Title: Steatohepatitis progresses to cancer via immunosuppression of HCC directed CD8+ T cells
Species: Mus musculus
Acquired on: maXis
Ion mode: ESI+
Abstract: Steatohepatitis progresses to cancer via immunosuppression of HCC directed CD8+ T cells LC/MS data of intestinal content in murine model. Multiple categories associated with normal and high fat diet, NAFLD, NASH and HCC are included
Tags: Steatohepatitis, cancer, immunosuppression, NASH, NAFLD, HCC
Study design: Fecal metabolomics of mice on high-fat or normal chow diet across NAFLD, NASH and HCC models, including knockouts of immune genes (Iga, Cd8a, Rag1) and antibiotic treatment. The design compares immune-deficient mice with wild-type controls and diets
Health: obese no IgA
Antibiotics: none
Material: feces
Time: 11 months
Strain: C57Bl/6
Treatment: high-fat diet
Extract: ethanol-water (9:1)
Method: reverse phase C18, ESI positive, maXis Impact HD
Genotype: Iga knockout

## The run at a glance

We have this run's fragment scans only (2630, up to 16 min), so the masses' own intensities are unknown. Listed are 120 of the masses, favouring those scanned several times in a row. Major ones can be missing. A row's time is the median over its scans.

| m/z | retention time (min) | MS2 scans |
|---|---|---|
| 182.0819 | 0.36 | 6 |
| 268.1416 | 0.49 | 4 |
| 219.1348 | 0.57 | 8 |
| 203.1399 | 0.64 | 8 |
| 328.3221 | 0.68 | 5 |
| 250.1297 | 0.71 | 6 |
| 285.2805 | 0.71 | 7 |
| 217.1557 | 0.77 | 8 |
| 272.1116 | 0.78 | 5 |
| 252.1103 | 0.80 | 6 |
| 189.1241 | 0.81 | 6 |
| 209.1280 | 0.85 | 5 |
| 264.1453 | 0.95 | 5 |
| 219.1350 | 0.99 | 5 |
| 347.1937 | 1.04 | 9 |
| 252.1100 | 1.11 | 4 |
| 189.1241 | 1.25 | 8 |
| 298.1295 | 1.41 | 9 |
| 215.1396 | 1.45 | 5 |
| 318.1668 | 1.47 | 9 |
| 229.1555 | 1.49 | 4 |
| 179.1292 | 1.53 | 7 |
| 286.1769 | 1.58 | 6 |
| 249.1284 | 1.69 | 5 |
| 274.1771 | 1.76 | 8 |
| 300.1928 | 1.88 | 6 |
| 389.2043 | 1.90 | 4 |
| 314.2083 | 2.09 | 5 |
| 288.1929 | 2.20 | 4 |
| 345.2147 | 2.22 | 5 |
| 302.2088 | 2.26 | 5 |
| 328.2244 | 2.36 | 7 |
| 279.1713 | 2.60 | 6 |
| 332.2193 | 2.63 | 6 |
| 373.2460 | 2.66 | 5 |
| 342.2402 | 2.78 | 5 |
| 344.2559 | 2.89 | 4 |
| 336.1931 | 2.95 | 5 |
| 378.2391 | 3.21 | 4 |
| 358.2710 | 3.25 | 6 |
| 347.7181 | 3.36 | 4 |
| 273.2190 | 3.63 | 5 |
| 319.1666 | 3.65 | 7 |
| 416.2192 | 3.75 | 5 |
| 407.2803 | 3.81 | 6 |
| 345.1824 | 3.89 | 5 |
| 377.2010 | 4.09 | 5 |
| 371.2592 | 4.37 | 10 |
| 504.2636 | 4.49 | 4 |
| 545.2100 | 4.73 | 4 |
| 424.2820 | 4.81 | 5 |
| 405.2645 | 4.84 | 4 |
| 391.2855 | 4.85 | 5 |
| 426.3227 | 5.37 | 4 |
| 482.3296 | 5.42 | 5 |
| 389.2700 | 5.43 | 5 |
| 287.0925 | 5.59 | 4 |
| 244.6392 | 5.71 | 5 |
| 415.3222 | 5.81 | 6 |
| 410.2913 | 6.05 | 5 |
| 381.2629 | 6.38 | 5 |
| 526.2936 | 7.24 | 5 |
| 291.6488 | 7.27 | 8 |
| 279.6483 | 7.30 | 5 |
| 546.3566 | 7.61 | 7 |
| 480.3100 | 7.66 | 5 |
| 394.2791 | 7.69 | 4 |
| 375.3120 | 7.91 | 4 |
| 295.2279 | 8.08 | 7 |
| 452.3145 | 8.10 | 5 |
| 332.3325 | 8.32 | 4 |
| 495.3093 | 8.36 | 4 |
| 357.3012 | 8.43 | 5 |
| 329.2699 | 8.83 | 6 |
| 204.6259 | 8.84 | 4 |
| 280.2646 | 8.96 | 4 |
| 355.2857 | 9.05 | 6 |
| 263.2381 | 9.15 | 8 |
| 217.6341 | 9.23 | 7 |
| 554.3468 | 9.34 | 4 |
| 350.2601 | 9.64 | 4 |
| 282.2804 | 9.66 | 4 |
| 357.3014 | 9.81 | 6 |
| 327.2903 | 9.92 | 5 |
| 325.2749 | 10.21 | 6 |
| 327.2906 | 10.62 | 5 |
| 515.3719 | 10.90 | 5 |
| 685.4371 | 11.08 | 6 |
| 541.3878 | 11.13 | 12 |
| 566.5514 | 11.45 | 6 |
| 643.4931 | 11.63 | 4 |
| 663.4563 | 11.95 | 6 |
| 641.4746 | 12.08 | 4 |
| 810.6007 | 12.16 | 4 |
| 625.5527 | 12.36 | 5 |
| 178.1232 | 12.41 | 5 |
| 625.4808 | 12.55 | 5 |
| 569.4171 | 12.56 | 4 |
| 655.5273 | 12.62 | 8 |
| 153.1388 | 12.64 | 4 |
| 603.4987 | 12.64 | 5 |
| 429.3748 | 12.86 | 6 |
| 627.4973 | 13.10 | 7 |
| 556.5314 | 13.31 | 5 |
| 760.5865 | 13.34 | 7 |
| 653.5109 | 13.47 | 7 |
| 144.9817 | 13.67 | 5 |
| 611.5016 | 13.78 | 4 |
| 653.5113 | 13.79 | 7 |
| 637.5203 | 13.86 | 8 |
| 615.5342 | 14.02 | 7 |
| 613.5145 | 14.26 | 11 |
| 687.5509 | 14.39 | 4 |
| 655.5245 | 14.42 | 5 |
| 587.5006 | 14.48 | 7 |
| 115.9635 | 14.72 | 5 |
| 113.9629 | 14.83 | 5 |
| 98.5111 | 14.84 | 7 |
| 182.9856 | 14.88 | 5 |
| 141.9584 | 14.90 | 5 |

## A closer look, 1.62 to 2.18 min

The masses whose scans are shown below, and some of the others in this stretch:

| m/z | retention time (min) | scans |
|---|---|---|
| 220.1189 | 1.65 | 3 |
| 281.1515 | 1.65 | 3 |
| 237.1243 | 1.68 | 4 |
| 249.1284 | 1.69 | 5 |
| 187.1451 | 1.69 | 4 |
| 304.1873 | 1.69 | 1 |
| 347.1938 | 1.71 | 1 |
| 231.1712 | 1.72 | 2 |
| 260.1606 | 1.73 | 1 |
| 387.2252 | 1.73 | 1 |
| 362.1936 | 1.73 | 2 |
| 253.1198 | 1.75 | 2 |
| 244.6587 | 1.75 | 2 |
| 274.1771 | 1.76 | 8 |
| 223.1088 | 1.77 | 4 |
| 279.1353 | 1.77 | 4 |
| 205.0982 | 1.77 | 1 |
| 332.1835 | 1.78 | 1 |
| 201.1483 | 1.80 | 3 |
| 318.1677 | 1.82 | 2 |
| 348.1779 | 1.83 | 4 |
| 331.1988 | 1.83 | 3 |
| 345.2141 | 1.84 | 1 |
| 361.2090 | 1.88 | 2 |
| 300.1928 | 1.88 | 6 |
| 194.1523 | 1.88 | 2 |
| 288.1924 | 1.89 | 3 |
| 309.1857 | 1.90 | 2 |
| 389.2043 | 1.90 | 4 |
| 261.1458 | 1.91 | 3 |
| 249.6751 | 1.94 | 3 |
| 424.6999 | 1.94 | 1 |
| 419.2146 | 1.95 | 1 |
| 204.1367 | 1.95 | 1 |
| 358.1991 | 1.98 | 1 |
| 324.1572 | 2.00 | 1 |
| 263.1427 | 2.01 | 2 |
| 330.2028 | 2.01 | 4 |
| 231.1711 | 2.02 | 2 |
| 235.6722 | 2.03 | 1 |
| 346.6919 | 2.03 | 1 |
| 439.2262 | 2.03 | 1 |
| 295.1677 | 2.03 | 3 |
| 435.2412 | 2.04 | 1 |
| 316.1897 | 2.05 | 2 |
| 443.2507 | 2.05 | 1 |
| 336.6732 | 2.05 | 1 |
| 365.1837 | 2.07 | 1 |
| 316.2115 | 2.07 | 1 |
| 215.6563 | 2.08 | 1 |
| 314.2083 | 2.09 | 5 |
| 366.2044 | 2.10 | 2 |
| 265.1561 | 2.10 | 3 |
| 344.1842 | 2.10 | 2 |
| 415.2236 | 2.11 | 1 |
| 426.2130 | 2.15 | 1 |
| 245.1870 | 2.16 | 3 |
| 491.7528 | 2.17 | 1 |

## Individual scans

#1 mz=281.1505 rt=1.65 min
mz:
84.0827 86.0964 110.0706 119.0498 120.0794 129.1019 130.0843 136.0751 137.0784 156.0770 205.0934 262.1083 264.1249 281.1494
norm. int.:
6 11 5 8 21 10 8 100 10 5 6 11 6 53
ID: Likely Tyrosyl-Valine, CC(C)C(NC(=O)C(N)Cc1ccc(O)cc1)C(=O)O or a close isomer (C14H20N2O4, [M+H]+). Confidence 0.81.
Annotated peaks: 281.1494: C14H21N2O4+ precursor; 136.0751: C8H10NO+ (C6H11NO3 lost); 129.1019: C6H13N2O+ (C8H8O3 lost); 119.0498: C8H7O+ (C6H14N2O3 lost); 86.0964: C5H12N+ (C9H9NO4 lost)

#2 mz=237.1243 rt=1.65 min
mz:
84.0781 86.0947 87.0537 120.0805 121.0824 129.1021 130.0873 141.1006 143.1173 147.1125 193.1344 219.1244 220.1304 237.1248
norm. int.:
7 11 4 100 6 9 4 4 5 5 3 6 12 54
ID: C12H17N2O3+; most likely C12H16N2O3 as [M+H]+. No structure assigned. This scan alone may not settle the call. Confidence 0.92.
Candidates for C12H16N2O3 [M+H]+, with the chance of each: beta-Ala-Phe, NCCC(=O)NC(Cc1ccccc1)C(=O)O 0.18; Ala-phe, CC(N)C(=O)NC(Cc1ccccc1)C(=O)O 0.09; not listed 0.73
Annotated peaks: 237.1248: C12H17N2O3+ precursor; 129.1021: C6H13N2O+ (C6H4O2 lost); 120.0805: C8H10N+ (C4H7NO3 lost)

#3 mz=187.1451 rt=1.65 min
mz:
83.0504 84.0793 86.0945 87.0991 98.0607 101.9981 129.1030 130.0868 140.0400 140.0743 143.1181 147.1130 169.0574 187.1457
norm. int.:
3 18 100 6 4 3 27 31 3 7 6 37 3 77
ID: By mass alone: 143.1181 C7H15N2O+, 130.0868 C6H12NO2+, 129.1030 C6H13N2O+.

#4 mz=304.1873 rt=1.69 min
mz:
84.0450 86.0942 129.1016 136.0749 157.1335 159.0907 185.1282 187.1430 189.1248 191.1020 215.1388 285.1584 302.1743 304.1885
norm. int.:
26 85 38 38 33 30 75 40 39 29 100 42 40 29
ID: C13H26N3O5+; most likely C13H25N3O5 as [M+H]+. No structure assigned. Confidence 0.89.
Annotated peaks: 304.1885: C13H26N3O5+ precursor; 215.1388: C10H19N2O3+ (C3H7NO2 lost); 191.1020: C7H15N2O4+ (C6H11NO lost); 189.1248: C11H15N3+•; 187.1430: C9H19N2O2+ (C4H7NO3 lost); 185.1282: C9H17N2O2+ (C4H9NO3 lost); 159.0907: C10H11N2+; 157.1335: C8H17N2O+ (C5H9NO4 lost); 136.0749: C8H10NO+; 129.1016: C6H13N2O+ (C7H13NO4 lost); 84.0450: C4H6NO+

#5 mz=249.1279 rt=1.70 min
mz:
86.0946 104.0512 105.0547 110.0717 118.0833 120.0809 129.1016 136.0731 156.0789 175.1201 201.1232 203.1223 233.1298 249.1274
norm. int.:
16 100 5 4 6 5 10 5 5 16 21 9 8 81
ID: Tentative composition C10H21N2O3S+. The call may need more than this one scan.

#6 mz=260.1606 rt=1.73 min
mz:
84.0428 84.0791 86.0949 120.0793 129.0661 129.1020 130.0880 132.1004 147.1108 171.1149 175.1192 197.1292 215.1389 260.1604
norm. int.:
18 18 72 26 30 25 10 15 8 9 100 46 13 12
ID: C11H22N3O4+; most likely C11H21N3O4 as [M+H]+. No structure assigned. This scan alone may not settle the call. Confidence 0.93.
Annotated peaks: 260.1604: C11H22N3O4+ precursor; 215.1389: C10H19N2O3+ (CH3NO lost); 197.1292: C10H17N2O2+ (CH5NO2 lost); 129.1020: C6H13N2O+ (C5H9NO3 lost); 129.0661: C5H9N2O2+ (C6H13NO2 lost)

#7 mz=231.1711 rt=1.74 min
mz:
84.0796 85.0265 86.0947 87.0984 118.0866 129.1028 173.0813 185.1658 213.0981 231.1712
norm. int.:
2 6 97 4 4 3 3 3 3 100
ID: Composition C11H23N2O3+; not identified further. This scan alone may not settle the call.

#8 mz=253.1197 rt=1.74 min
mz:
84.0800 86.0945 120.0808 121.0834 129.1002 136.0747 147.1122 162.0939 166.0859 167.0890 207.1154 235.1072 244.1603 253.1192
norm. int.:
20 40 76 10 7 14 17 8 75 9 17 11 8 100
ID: C12H17N2O4+; most likely C12H16N2O4 as [M+H]+. No structure assigned. This scan alone may not settle the call. Confidence 0.91.
Candidates for C12H16N2O4 [M+H]+, with the chance of each: Ser-phe, NC(CO)C(=O)NC(Cc1ccccc1)C(=O)O 0.13; not listed 0.87
Annotated peaks: 253.1192: C12H17N2O4+ precursor; 235.1072: C12H15N2O3+ (H2O lost); 166.0859: C9H12NO2+ (C3H5NO2 lost); 136.0747: C8H10NO+ (C4H7NO3 lost); 120.0808: C8H10N+ (C4H7NO4 lost); 84.0800: C5H10N+ (C7H7NO4 lost)

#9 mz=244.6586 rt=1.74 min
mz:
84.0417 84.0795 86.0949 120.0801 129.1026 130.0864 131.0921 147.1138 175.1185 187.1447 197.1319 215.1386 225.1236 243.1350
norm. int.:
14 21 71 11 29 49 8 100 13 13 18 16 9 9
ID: No confident match or formula.

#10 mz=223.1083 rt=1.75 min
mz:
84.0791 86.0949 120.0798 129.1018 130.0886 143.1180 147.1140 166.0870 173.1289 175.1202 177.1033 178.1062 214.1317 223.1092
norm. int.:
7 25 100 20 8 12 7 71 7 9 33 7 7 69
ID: By mass alone: 166.0870 C9H12NO2+, 143.1180 C7H15N2O+, 120.0798 C8H10N+.

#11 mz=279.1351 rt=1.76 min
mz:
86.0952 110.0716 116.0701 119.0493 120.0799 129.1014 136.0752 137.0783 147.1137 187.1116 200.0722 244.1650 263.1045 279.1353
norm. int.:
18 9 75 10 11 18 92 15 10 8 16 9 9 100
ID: [M+H]+ of C14H18N2O4; a weak lead is tyrosyl-proline, NC(Cc1ccc(O)cc1)C(=O)N1CCCC1C(=O)O or something close to it. Confidence 0.67.
Annotated peaks: 279.1353: C14H19N2O4+ precursor; 187.1116: C13H15O+ (CH4N2O3 lost); 136.0752: C8H10NO+ (C6H9NO3 lost); 129.1014: C6H13N2O+ (C8H6O3 lost); 120.0799: C8H10N+ (C6H9NO4 lost); 119.0493: C8H7O+ (C6H12N2O3 lost); 116.0701: C5H10NO2+ (C9H9NO2 lost)

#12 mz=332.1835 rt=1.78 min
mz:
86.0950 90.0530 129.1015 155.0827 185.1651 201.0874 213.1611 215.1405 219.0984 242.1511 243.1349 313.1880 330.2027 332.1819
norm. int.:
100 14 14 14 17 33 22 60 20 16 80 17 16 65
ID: C14H26N3O6+; most likely C14H25N3O6 as [M+H]+. No structure assigned. Confidence 0.97.
Annotated peaks: 332.1819: C14H26N3O6+ precursor; 243.1349: C11H19N2O4+ (C3H7NO2 lost); 219.0984: C8H15N2O5+ (C6H11NO lost); 215.1405: C13H17N3+•; 201.0874: C8H13N2O4+ (C6H13NO2 lost); 185.1651: C10H21N2O+ (C4H5NO5 lost); 129.1015: C6H13N2O+

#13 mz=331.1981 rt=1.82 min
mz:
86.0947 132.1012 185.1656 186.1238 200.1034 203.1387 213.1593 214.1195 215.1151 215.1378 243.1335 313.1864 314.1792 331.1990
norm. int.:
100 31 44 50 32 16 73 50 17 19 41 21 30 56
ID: C14H27N4O5+; most likely C14H26N4O5 as [M+H]+. No structure assigned. Confidence 0.94.
Annotated peaks: 331.1990: C14H27N4O5+ precursor; 313.1864: C14H25N4O4+ (H2O lost); 243.1335: C11H19N2O4+ (C3H8N2O lost); 215.1378: C10H19N2O3+ (C4H8N2O2 lost); 213.1593: C11H21N2O2+ (C3H6N2O3 lost); 203.1387: C9H19N2O3+ (C5H8N2O2 lost); 200.1034: C8H14N3O3+ (C6H13NO2 lost); 186.1238: C8H16N3O2+ (C6H11NO3 lost); 185.1656: C10H21N2O+ (C4H6N2O4 lost); 132.1012: C6H14NO2+ (C8H13N3O3 lost)

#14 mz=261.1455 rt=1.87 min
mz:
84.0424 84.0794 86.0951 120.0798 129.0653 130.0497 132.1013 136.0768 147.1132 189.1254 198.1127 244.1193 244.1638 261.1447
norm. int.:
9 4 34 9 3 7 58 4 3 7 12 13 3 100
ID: [M+H]+ of C11H20N2O5; a weak lead is gamma-Glutamylleucine, CC(C)CC(NC(=O)CCC(N)C(=O)O)C(=O)O or something close to it. This scan alone may not settle the call. Confidence 0.68.
Candidates for C11H20N2O5 [M+H]+, with the chance of each: gamma-Glutamylleucine, CC(C)CC(NC(=O)CCC(N)C(=O)O)C(=O)O 0.35; gamma-Glu-Ile, CCC(C)C(NC(=O)CCC(N)C(=O)O)C(=O)O 0.22; 2-[[(4S)-4-amino-4-carboxybutanoyl]amino]hexanoic acid, CCCCC(NC(=O)CCC(N)C(=O)O)C(=O)O 0.10; not listed 0.33
Annotated peaks: 261.1447: C11H21N2O5+ precursor; 198.1127: C10H16NO3+ (CH5NO2 lost); 147.1132: C6H15N2O2+ (C5H6O3 lost); 132.1013: C6H14NO2+ (C5H7NO3 lost); 130.0497: C5H8NO3+ (C6H13NO2 lost); 129.0653: C5H9N2O2+ (C6H12O3 lost); 120.0798: C8H10N+

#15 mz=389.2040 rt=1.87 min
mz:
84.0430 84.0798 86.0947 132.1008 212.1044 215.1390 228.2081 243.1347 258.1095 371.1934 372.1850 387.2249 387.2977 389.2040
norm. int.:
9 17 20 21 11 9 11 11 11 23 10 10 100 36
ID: C16H29N4O7+; most likely C16H28N4O7 as [M+H]+. No structure assigned.

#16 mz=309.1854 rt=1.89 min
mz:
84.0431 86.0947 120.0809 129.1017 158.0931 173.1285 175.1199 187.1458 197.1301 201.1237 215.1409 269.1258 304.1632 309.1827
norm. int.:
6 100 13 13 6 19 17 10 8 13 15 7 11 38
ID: By mass alone: 120.0809 C8H10N+.

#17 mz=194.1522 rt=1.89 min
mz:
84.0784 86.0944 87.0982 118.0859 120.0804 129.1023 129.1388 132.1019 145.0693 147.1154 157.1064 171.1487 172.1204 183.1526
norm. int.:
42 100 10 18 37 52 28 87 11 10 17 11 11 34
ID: By mass alone: 129.1388 C7H17N2+, 120.0804 C8H10N+.

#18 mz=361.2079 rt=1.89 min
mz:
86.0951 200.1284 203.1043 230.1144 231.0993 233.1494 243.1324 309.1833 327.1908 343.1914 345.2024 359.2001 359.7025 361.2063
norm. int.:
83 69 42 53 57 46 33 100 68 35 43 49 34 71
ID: Tentative composition C15H29N4O6+. This scan alone may not settle the call.

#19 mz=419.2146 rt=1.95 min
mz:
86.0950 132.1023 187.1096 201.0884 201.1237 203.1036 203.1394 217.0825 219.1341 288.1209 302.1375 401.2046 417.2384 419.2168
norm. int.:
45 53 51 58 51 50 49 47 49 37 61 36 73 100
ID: By mass alone: 132.1023 C6H14NO2+.

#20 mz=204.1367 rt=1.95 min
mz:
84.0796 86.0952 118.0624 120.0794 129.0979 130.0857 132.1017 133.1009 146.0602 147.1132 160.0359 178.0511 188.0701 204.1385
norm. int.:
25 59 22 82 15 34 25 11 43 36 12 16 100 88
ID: By mass alone: 133.1009 C10H13+.

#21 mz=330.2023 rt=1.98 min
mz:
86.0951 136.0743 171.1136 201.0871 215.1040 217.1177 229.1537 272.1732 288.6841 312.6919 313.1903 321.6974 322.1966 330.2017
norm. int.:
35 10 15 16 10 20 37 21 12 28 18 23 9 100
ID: Tentative composition C15H28N3O5+. This scan alone may not settle the call. Confidence 0.81.
Candidates for C15H27N3O5 [M+H]+, with the chance of each: Thr-Leu-Pro, CC(C)CC(NC(=O)C(N)C(C)O)C(=O)N1CCCC1C(=O)O 0.14; Thr-Ile-Pro, CCC(C)C(NC(=O)C(N)C(C)O)C(=O)N1CCCC1C(=O)O 0.10; Ile-Thr-Pro, CCC(C)C(N)C(=O)NC(C(=O)N1CCCC1C(=O)O)C(C)O 0.04; Thr-Pro-Ile, CCC(C)C(NC(=O)C1CCCN1C(=O)C(N)C(C)O)C(=O)O 0.03; not listed 0.69
Annotated peaks: 330.2017: C15H28N3O5+ precursor; 229.1537: C11H21N2O3+ (C4H7NO2 lost); 217.1177: C9H17N2O4+ (C6H11NO lost); 215.1040: C12H13N3O+•; 201.0871: C8H13N2O4+ (C7H15NO lost); 171.1136: C8H15N2O2+ (C7H13NO3 lost)

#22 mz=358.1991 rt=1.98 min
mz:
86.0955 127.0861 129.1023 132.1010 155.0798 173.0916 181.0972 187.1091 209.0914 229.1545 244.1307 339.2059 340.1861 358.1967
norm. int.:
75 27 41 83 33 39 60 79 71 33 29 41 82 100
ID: C16H28N3O6+; most likely C16H27N3O6 as [M+H]+. No structure assigned. Confidence 0.84.
Annotated peaks: 358.1967: C16H28N3O6+ precursor; 340.1861: C16H26N3O5+ (H2O lost); 229.1545: C11H21N2O3+ (C5H7NO3 lost); 209.0914: C10H13N2O3+ (C6H15NO3 lost); 187.1091: C11H13N3+•; 181.0972: C9H13N2O2+ (C7H15NO4 lost); 173.0916: C7H13N2O3+ (C9H15NO3 lost); 132.1010: C6H14NO2+; 129.1023: C6H13N2O+; 127.0861: C6H11N2O+; 86.0955: C5H12N+

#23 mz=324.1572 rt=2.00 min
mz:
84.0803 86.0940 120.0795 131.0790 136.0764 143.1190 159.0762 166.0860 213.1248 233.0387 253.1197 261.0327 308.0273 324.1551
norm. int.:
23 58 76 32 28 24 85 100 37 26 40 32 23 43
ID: Tentative composition C15H22N3O5+. This scan alone may not settle the call.

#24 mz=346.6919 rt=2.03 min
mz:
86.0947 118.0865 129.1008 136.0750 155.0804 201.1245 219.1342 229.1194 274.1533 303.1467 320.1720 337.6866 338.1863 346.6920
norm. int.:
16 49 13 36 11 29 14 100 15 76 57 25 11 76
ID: By mass alone: 118.0865 C5H12NO2+.

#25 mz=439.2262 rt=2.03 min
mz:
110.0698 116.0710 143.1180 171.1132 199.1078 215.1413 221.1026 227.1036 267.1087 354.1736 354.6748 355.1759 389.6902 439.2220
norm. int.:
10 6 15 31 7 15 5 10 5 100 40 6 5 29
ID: By mass alone: 143.1180 C7H15N2O+, 116.0710 C5H10NO2+.

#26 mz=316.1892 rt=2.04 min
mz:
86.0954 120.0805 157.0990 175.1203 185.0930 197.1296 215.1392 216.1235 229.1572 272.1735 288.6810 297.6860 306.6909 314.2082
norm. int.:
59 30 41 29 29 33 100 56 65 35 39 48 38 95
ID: C14H26N3O5+; most likely C14H25N3O5 as [M+H]+. No structure assigned.

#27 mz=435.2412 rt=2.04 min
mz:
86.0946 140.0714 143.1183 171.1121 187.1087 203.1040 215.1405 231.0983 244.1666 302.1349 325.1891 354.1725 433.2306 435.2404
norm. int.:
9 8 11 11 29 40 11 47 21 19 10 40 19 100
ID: By mass alone: 143.1183 C7H15N2O+, 140.0714 C7H10NO2+.

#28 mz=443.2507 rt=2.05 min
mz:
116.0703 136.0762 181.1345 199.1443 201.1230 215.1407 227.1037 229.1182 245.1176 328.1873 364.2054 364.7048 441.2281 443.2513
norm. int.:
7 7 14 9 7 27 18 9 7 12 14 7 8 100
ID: C20H35N4O7+; most likely C20H34N4O7 as [M+H]+. No structure assigned. Confidence 0.74.
Annotated peaks: 443.2513: C20H35N4O7+ precursor; 364.2054: C15H30N3O7+ (C5H5N lost); 328.1873: C15H26N3O5+ (C5H9NO2 lost); 229.1182: C10H17N2O4+; 227.1037: C10H15N2O4+; 215.1407: C13H17N3+•; 201.1230: C9H17N2O3+; 199.1443: C10H19N2O2+; 181.1345: C10H17N2O+; 136.0762: C8H10NO+; 116.0703: C5H10NO2+

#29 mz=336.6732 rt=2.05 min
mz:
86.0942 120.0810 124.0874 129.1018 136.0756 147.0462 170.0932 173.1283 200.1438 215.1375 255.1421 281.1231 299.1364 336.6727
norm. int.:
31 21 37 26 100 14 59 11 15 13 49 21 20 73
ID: By mass alone: 120.0810 C8H10N+.

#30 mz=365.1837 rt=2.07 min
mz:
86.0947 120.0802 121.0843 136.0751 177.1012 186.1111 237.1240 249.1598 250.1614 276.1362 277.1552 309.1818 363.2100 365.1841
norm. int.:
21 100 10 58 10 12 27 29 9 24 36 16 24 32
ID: By mass alone: 120.0802 C8H10N+.

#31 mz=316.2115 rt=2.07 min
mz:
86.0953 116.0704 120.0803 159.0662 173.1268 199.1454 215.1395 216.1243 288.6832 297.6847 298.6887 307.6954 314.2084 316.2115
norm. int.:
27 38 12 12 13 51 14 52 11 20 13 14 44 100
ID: Tentative composition C16H30NO5+. This scan alone may not settle the call.

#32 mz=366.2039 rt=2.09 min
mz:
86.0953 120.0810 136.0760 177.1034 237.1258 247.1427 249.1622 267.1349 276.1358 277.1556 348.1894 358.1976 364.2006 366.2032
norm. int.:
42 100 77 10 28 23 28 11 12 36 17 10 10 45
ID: C18H28N3O5+; most likely C18H27N3O5 as [M+H]+. No structure assigned. Confidence 0.86.
Annotated peaks: 348.1894: C18H26N3O4+ (H2O lost); 277.1556: C15H21N2O3+ (C3H7NO2 lost); 276.1358: C16H20O4+•; 267.1349: C13H19N2O4+ (C5H9NO lost); 247.1427: C14H19N2O2+ (C4H9NO3 lost); 136.0760: C8H10NO+; 120.0810: C8H10N+

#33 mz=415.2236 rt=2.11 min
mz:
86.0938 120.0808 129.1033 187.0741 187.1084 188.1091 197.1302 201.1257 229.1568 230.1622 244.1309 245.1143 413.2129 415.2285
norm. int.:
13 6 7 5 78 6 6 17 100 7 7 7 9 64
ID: By mass alone: 120.0808 C8H10N+.

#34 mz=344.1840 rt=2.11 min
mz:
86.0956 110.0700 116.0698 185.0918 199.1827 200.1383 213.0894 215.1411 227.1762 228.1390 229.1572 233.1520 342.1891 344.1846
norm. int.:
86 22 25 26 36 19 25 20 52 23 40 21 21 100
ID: Mass differences fit C5H7NO3 to 215.1411. By mass alone: 116.0698 C5H10NO2+, 86.0956 C5H12N+.

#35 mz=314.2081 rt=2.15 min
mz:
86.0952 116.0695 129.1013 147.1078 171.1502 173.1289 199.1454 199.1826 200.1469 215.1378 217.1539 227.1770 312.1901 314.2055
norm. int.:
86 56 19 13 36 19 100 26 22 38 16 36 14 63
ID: Tentative composition C15H28N3O4+. This scan alone may not settle the call.

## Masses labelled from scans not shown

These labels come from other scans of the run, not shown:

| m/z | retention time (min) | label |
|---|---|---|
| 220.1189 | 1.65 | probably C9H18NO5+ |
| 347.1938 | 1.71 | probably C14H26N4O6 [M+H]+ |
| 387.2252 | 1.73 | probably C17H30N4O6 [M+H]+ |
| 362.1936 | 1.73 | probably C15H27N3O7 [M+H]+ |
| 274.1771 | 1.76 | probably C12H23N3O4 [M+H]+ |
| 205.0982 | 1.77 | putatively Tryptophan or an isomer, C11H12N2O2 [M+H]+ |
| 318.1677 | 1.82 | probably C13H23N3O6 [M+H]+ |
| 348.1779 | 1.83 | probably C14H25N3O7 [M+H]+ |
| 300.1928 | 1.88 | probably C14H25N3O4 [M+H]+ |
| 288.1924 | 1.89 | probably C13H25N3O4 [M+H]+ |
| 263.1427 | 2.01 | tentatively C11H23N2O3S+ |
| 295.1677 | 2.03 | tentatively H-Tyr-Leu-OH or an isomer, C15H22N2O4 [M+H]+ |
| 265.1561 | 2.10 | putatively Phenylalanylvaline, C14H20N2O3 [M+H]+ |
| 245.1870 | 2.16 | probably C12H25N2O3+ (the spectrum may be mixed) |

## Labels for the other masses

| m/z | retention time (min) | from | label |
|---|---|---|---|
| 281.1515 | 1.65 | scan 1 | likely Tyrosyl-Valine or an isomer, C14H20N2O4 [M+H]+ |
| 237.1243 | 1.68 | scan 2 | probably C12H16N2O3 [M+H]+ |
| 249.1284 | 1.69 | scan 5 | tentatively C10H21N2O3S+ |
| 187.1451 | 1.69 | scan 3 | unassigned |
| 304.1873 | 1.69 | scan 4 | probably C13H25N3O5 [M+H]+ |
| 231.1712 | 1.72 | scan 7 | probably C11H23N2O3+ |
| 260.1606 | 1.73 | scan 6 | probably C11H21N3O4 [M+H]+ |
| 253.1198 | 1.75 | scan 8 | probably C12H16N2O4 [M+H]+ |
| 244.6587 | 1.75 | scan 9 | unassigned |
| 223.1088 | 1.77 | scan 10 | unassigned |
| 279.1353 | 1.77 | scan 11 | tentatively tyrosyl-proline or an isomer, C14H18N2O4 [M+H]+ |
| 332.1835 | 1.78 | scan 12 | probably C14H25N3O6 [M+H]+ |
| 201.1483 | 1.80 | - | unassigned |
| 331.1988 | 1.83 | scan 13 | probably C14H26N4O5 [M+H]+ |
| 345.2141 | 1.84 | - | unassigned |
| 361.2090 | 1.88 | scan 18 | tentatively C15H29N4O6+ |
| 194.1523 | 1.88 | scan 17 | unassigned |
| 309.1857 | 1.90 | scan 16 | unassigned |
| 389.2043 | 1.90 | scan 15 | probably C16H28N4O7 [M+H]+ |
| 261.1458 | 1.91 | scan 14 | tentatively gamma-Glutamylleucine or an isomer, C11H20N2O5 [M+H]+ |
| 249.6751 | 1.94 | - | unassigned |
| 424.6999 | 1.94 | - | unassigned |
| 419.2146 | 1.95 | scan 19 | unassigned |
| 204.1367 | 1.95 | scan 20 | unassigned |
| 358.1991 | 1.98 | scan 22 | probably C16H27N3O6 [M+H]+ |
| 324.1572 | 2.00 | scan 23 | tentatively C15H22N3O5+ |
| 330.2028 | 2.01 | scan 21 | tentatively C15H28N3O5+ |
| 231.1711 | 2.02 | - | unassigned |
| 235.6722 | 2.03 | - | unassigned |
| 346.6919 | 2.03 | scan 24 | unassigned |
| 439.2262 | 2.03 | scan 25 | unassigned |
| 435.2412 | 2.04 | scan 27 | unassigned |
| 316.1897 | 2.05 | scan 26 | probably C14H25N3O5 [M+H]+ |
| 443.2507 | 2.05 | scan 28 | probably C20H34N4O7 [M+H]+ |
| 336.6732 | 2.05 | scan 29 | unassigned |
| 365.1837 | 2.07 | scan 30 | unassigned |
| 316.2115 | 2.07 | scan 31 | tentatively C16H30NO5+ |
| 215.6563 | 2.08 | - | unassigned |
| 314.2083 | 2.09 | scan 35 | tentatively C15H28N3O4+ |
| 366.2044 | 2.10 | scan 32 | probably C18H27N3O5 [M+H]+ |
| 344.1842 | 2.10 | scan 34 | unassigned |
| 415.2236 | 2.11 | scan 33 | unassigned |
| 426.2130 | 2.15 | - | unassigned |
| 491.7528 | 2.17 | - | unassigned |